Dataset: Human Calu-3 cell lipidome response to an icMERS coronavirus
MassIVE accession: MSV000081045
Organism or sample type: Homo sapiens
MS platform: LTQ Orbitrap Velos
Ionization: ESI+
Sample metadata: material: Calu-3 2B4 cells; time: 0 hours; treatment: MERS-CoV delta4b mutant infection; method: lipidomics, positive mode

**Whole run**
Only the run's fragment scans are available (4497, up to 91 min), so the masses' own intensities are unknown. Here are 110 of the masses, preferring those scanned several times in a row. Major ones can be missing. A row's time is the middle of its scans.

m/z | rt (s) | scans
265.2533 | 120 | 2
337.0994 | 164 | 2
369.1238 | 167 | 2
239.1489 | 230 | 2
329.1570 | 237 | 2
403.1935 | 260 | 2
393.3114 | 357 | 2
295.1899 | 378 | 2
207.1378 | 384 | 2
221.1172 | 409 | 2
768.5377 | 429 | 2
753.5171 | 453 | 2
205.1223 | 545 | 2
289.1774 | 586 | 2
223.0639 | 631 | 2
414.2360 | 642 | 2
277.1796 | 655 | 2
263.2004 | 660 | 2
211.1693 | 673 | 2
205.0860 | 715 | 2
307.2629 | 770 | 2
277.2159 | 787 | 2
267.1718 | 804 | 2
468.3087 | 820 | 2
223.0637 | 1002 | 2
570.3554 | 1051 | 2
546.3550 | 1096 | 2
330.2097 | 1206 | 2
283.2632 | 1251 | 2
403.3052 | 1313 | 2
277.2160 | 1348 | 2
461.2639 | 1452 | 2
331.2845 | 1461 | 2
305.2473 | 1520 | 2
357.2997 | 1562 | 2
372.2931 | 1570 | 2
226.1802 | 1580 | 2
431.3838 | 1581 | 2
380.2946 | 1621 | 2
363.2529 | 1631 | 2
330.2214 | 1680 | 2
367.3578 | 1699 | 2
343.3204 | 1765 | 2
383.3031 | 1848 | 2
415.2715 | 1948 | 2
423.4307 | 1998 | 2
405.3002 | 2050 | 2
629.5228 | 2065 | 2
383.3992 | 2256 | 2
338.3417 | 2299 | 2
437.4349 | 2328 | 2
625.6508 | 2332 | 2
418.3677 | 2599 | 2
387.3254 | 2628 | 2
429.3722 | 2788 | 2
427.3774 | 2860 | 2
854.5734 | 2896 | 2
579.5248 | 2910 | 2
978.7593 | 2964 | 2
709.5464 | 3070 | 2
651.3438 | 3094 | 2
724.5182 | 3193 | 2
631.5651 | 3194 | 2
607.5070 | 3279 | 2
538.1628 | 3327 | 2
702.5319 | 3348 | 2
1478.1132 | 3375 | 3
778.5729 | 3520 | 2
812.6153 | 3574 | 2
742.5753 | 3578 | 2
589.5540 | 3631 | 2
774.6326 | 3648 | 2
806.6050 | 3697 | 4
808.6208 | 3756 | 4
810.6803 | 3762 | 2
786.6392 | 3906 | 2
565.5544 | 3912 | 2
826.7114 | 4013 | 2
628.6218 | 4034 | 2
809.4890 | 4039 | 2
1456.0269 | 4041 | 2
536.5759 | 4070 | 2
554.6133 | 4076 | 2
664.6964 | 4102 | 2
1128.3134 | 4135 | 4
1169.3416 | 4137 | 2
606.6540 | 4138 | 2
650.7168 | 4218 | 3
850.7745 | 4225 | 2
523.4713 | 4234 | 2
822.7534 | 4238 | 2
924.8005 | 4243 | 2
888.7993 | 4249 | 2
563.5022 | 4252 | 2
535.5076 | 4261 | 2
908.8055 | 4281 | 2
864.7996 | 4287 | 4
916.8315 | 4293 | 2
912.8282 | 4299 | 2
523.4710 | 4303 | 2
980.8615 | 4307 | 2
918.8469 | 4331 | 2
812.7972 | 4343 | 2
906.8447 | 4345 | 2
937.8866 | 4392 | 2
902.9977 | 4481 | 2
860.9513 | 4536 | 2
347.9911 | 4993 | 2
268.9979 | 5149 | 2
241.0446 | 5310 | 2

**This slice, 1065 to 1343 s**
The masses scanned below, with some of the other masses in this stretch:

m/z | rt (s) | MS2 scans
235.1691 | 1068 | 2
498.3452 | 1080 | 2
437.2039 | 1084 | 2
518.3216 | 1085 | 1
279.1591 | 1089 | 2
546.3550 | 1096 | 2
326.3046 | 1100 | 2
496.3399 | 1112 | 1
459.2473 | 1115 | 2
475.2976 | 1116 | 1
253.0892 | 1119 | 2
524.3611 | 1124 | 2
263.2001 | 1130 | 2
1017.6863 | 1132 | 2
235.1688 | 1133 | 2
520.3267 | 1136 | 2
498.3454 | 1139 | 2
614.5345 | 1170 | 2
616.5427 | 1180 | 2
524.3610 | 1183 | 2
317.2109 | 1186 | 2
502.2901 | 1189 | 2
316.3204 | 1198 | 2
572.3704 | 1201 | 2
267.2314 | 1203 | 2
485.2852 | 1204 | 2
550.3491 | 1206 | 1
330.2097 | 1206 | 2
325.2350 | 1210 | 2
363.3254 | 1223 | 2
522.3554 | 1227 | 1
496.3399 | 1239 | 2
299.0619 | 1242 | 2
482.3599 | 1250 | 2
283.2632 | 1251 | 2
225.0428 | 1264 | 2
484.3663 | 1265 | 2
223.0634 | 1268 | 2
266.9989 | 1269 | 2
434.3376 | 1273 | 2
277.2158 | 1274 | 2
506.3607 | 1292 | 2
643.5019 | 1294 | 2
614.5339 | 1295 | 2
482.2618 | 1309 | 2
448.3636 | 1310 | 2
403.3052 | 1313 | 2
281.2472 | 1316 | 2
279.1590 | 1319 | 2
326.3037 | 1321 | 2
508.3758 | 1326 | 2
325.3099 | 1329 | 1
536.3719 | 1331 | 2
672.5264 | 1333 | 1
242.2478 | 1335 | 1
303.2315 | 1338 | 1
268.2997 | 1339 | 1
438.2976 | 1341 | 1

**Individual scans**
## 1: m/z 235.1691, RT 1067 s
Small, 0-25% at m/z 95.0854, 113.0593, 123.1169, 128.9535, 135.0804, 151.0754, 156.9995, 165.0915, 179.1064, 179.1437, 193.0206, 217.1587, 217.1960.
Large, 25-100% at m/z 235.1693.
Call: Assigned product ions: 217.1587 C15H21O+, 179.1437 C12H19O+, 179.1064 C11H15O2+, 165.0915 C10H13O2+, 151.0754 C9H11O2+, 113.0593 C6H9O2+. C15H23O2+; most likely C15H22O2 as [M+H]+. No structure assigned.

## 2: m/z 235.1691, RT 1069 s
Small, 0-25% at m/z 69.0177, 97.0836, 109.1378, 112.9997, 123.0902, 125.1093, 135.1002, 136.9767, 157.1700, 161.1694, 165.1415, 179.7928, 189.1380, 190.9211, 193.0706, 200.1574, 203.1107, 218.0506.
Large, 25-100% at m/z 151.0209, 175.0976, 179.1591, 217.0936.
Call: Best ion formula, uncertain: C15H23O2+. A better scan would help confirm this. Some main peaks are unassigned, so the spectrum may be mixed.

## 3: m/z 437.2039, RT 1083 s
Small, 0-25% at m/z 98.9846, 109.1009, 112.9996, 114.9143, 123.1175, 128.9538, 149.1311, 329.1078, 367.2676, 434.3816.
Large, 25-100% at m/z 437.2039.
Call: Small ions: 123.1175 C9H15+, 109.1009 C8H13+.

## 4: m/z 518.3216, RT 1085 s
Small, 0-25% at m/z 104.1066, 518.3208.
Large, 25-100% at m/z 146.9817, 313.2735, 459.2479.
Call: A weak lead: LPC 16:0, C24H50NO7P, [M+Na]+. Confidence 0.64.

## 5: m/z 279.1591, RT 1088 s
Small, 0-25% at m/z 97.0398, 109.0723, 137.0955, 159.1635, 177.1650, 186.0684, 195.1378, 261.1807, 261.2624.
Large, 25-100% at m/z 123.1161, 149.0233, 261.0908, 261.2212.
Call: Assigned ions: 149.0233 C8H5O3+, 123.1161 C9H15+. C16H23O4+; most likely C16H22O4 as [M+H]+. No structure assigned.

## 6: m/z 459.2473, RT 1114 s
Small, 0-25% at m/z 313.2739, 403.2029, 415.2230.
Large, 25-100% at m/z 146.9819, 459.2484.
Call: Assigned product ions: 313.2739 C19H37O3+, 146.9819 C2H5NaO4P+. Tentatively C=COP(=O)(O)OCC(O)COC(=O)CCCCCCCCCCCCCCC or a related isomer (C21H41O7P, [M+Na]+). Confidence 0.50. Class: Glycerophospholipids.
Structure candidates for C21H41O7P [M+Na]+, most likely first: C=COP(=O)(O)OCC(O)COC(=O)CCCCCCCCCCCCCCC: 25% | CCCCCCCCCCCCCCCC(=O)OCC(O)COP1(=O)OCCO1 (in silico): 10% | none of these: 65%

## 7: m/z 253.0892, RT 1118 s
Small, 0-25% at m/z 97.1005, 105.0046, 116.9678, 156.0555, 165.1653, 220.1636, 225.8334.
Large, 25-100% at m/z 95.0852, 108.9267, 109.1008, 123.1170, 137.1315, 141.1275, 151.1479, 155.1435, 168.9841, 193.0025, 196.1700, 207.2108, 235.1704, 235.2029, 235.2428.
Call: Small ions: 123.1170 C9H15+, 109.1008 C8H13+, 97.1005 C7H13+, 95.0852 C7H11+.

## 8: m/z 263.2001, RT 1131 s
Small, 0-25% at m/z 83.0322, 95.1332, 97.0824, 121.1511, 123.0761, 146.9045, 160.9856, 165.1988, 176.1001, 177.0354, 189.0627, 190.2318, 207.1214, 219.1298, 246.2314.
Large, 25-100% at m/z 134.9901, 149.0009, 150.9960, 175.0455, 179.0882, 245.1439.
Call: Composition C17H27O2+; not identified further. A better scan would help confirm this. Some main peaks are unassigned, so the spectrum may be mixed.

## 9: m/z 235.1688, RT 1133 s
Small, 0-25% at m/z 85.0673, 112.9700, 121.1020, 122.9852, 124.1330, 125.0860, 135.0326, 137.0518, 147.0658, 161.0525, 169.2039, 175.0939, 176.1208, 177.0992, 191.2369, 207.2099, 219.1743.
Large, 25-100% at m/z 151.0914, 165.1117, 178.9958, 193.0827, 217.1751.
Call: Composition C15H23O2+; not identified further. A better scan would help confirm this. Some main peaks are unassigned, so the spectrum may be mixed.

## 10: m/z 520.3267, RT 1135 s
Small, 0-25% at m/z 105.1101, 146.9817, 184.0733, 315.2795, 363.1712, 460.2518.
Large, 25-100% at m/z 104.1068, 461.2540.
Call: Best ion formula, uncertain: C24H50NNaO7P+. The selected precursor is its M+2 isotope peak.

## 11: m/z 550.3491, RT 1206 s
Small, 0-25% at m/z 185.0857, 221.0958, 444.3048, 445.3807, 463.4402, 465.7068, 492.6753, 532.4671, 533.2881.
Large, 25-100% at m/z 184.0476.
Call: Best ion formula, uncertain: C27H53NO8P+. A better scan would help confirm this. Some main peaks are unassigned, so the spectrum may be mixed.

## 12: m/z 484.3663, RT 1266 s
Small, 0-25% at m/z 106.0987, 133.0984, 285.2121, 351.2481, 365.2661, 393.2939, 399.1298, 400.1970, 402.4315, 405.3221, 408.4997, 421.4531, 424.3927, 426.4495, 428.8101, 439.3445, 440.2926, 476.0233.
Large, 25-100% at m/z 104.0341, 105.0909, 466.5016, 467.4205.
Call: Losses from the precursor: CH3NO to 439.3445. Small ions: 105.0909 C5H13O2+, 104.0341 C3H6NO3+.

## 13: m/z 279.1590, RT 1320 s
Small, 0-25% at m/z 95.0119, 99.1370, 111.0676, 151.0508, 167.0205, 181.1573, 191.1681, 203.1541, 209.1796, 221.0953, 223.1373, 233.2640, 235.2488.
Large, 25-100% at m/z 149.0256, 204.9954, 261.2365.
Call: Composition C16H23O4+; not identified further. A better scan would help confirm this. Some main peaks are unassigned, so the spectrum may be mixed.

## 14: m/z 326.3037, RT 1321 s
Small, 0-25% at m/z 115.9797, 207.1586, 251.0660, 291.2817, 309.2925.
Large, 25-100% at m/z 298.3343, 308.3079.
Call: Best ion formula, uncertain: C20H40NO2+. Some main peaks are unassigned, so the spectrum may be mixed.

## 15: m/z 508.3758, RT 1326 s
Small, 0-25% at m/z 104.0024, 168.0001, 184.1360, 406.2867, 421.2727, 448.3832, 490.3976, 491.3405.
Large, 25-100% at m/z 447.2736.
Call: Best ion formula, uncertain: C26H55NO6P+. Some main peaks are unassigned, so the spectrum may be mixed.

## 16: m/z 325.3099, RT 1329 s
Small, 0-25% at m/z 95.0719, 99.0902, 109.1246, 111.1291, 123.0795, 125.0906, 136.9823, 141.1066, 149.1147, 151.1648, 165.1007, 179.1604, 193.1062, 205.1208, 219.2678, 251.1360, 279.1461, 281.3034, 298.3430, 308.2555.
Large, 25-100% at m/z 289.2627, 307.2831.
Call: Composition C21H41O2+; not identified further. A better scan would help confirm this. Some main peaks are unassigned, so the spectrum may be mixed.

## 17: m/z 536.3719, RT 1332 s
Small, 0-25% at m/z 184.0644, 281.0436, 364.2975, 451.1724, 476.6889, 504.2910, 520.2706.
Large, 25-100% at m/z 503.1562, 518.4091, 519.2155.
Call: Composition C27H55NO7P+; not identified further. A better scan would help confirm this. Some main peaks are unassigned, so the spectrum may be mixed.

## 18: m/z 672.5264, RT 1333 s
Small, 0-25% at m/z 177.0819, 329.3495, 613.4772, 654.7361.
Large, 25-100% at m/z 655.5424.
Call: Best ion formula, uncertain: C34H74NO11+. A better scan would help confirm this. Some main peaks are unassigned, so the spectrum may be mixed.

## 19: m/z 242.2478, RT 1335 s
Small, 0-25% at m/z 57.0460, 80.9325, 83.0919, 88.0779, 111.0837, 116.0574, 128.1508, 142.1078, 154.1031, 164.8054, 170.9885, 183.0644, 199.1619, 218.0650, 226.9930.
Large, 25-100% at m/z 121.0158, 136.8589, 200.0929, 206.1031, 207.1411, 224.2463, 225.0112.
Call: Best ion formula, uncertain: C15H32NO+. A better scan would help confirm this. Some main peaks are unassigned, so the spectrum may be mixed.

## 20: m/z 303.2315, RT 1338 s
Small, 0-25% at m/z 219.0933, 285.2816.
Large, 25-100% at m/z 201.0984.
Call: Best ion formula, uncertain: C20H31O2+. A better scan would help confirm this. Some main peaks are unassigned, so the spectrum may be mixed.

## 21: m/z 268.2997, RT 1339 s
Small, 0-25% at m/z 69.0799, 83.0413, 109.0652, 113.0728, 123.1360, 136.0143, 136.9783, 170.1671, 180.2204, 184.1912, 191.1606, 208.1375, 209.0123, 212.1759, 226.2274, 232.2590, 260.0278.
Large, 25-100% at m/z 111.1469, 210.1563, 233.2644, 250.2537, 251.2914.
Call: Best ion formula, uncertain: C18H38N+. Some main peaks are unassigned, so the spectrum may be mixed.

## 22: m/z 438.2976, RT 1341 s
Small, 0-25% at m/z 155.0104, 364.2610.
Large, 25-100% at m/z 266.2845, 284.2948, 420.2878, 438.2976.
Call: [M+H]+ of LPE O-16:1, C21H44NO6P; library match, given at the level the spectrum supports. The chain is known only by its carbons and double bonds. (ether lysophosphatidylethanolamine)

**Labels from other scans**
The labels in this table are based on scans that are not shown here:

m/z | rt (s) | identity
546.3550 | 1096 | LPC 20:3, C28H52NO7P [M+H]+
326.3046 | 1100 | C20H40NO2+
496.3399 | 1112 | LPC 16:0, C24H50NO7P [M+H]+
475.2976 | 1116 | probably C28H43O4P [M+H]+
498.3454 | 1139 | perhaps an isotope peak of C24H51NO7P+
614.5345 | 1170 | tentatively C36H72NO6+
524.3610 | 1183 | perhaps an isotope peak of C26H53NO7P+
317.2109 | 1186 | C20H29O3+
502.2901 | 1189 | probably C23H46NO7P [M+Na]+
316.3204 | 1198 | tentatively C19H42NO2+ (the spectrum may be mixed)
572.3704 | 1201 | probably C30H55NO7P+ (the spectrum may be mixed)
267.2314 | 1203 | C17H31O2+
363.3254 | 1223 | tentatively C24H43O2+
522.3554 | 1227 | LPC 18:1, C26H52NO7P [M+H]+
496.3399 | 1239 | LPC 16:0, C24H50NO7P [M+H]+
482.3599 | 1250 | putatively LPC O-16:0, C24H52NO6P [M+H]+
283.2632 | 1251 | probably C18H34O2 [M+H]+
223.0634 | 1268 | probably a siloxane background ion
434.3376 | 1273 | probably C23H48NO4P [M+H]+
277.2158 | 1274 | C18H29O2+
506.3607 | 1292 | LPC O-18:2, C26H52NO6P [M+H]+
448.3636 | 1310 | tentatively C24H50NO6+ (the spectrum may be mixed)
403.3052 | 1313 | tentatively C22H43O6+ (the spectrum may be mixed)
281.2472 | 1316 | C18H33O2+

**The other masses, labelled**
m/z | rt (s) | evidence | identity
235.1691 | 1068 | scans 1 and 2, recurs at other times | probably C15H22O2 [M+H]+ (perhaps background, or a peak's tail)
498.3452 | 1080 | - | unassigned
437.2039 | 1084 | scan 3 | unassigned
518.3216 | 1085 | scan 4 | tentatively LPC 16:0, C24H50NO7P [M+Na]+
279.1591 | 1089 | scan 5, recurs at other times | probably C16H22O4 [M+H]+ (perhaps background, or a peak's tail)
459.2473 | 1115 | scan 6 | tentatively C=COP(=O)(O)OCC(O)COC(=O)CCCCCCCCCCCCCCC or an isomer, C21H41O7P [M+Na]+
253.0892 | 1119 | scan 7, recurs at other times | unassigned (perhaps background, or a peak's tail)
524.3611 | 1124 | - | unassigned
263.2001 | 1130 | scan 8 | probably C17H27O2+ (the spectrum may be mixed)
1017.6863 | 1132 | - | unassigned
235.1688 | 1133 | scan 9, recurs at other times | probably C15H23O2+ (the spectrum may be mixed) (perhaps background, or a peak's tail)
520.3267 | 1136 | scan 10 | perhaps an isotope peak of C24H50NNaO7P+
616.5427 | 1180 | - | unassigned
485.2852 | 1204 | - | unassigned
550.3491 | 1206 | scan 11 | tentatively C27H53NO8P+ (the spectrum may be mixed)
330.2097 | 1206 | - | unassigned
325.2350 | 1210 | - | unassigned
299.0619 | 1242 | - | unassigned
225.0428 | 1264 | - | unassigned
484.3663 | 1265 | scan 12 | unassigned
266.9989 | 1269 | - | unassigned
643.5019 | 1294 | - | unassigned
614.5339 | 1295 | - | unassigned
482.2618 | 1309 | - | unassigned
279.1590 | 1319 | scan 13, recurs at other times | probably C16H23O4+ (the spectrum may be mixed) (perhaps background, or a peak's tail)
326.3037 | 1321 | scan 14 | tentatively C20H40NO2+ (the spectrum may be mixed)
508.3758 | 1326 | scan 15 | tentatively C26H55NO6P+ (the spectrum may be mixed)
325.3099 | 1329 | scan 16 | probably C21H41O2+ (the spectrum may be mixed)
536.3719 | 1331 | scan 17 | probably C27H55NO7P+ (the spectrum may be mixed)
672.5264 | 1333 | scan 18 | tentatively C34H74NO11+ (the spectrum may be mixed)
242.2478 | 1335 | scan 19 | tentatively C15H32NO+ (the spectrum may be mixed)
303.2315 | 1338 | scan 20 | tentatively C20H31O2+ (the spectrum may be mixed)
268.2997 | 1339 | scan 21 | tentatively C18H38N+ (the spectrum may be mixed)
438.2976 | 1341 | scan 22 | putatively LPE O-16:1, C21H44NO6P [M+H]+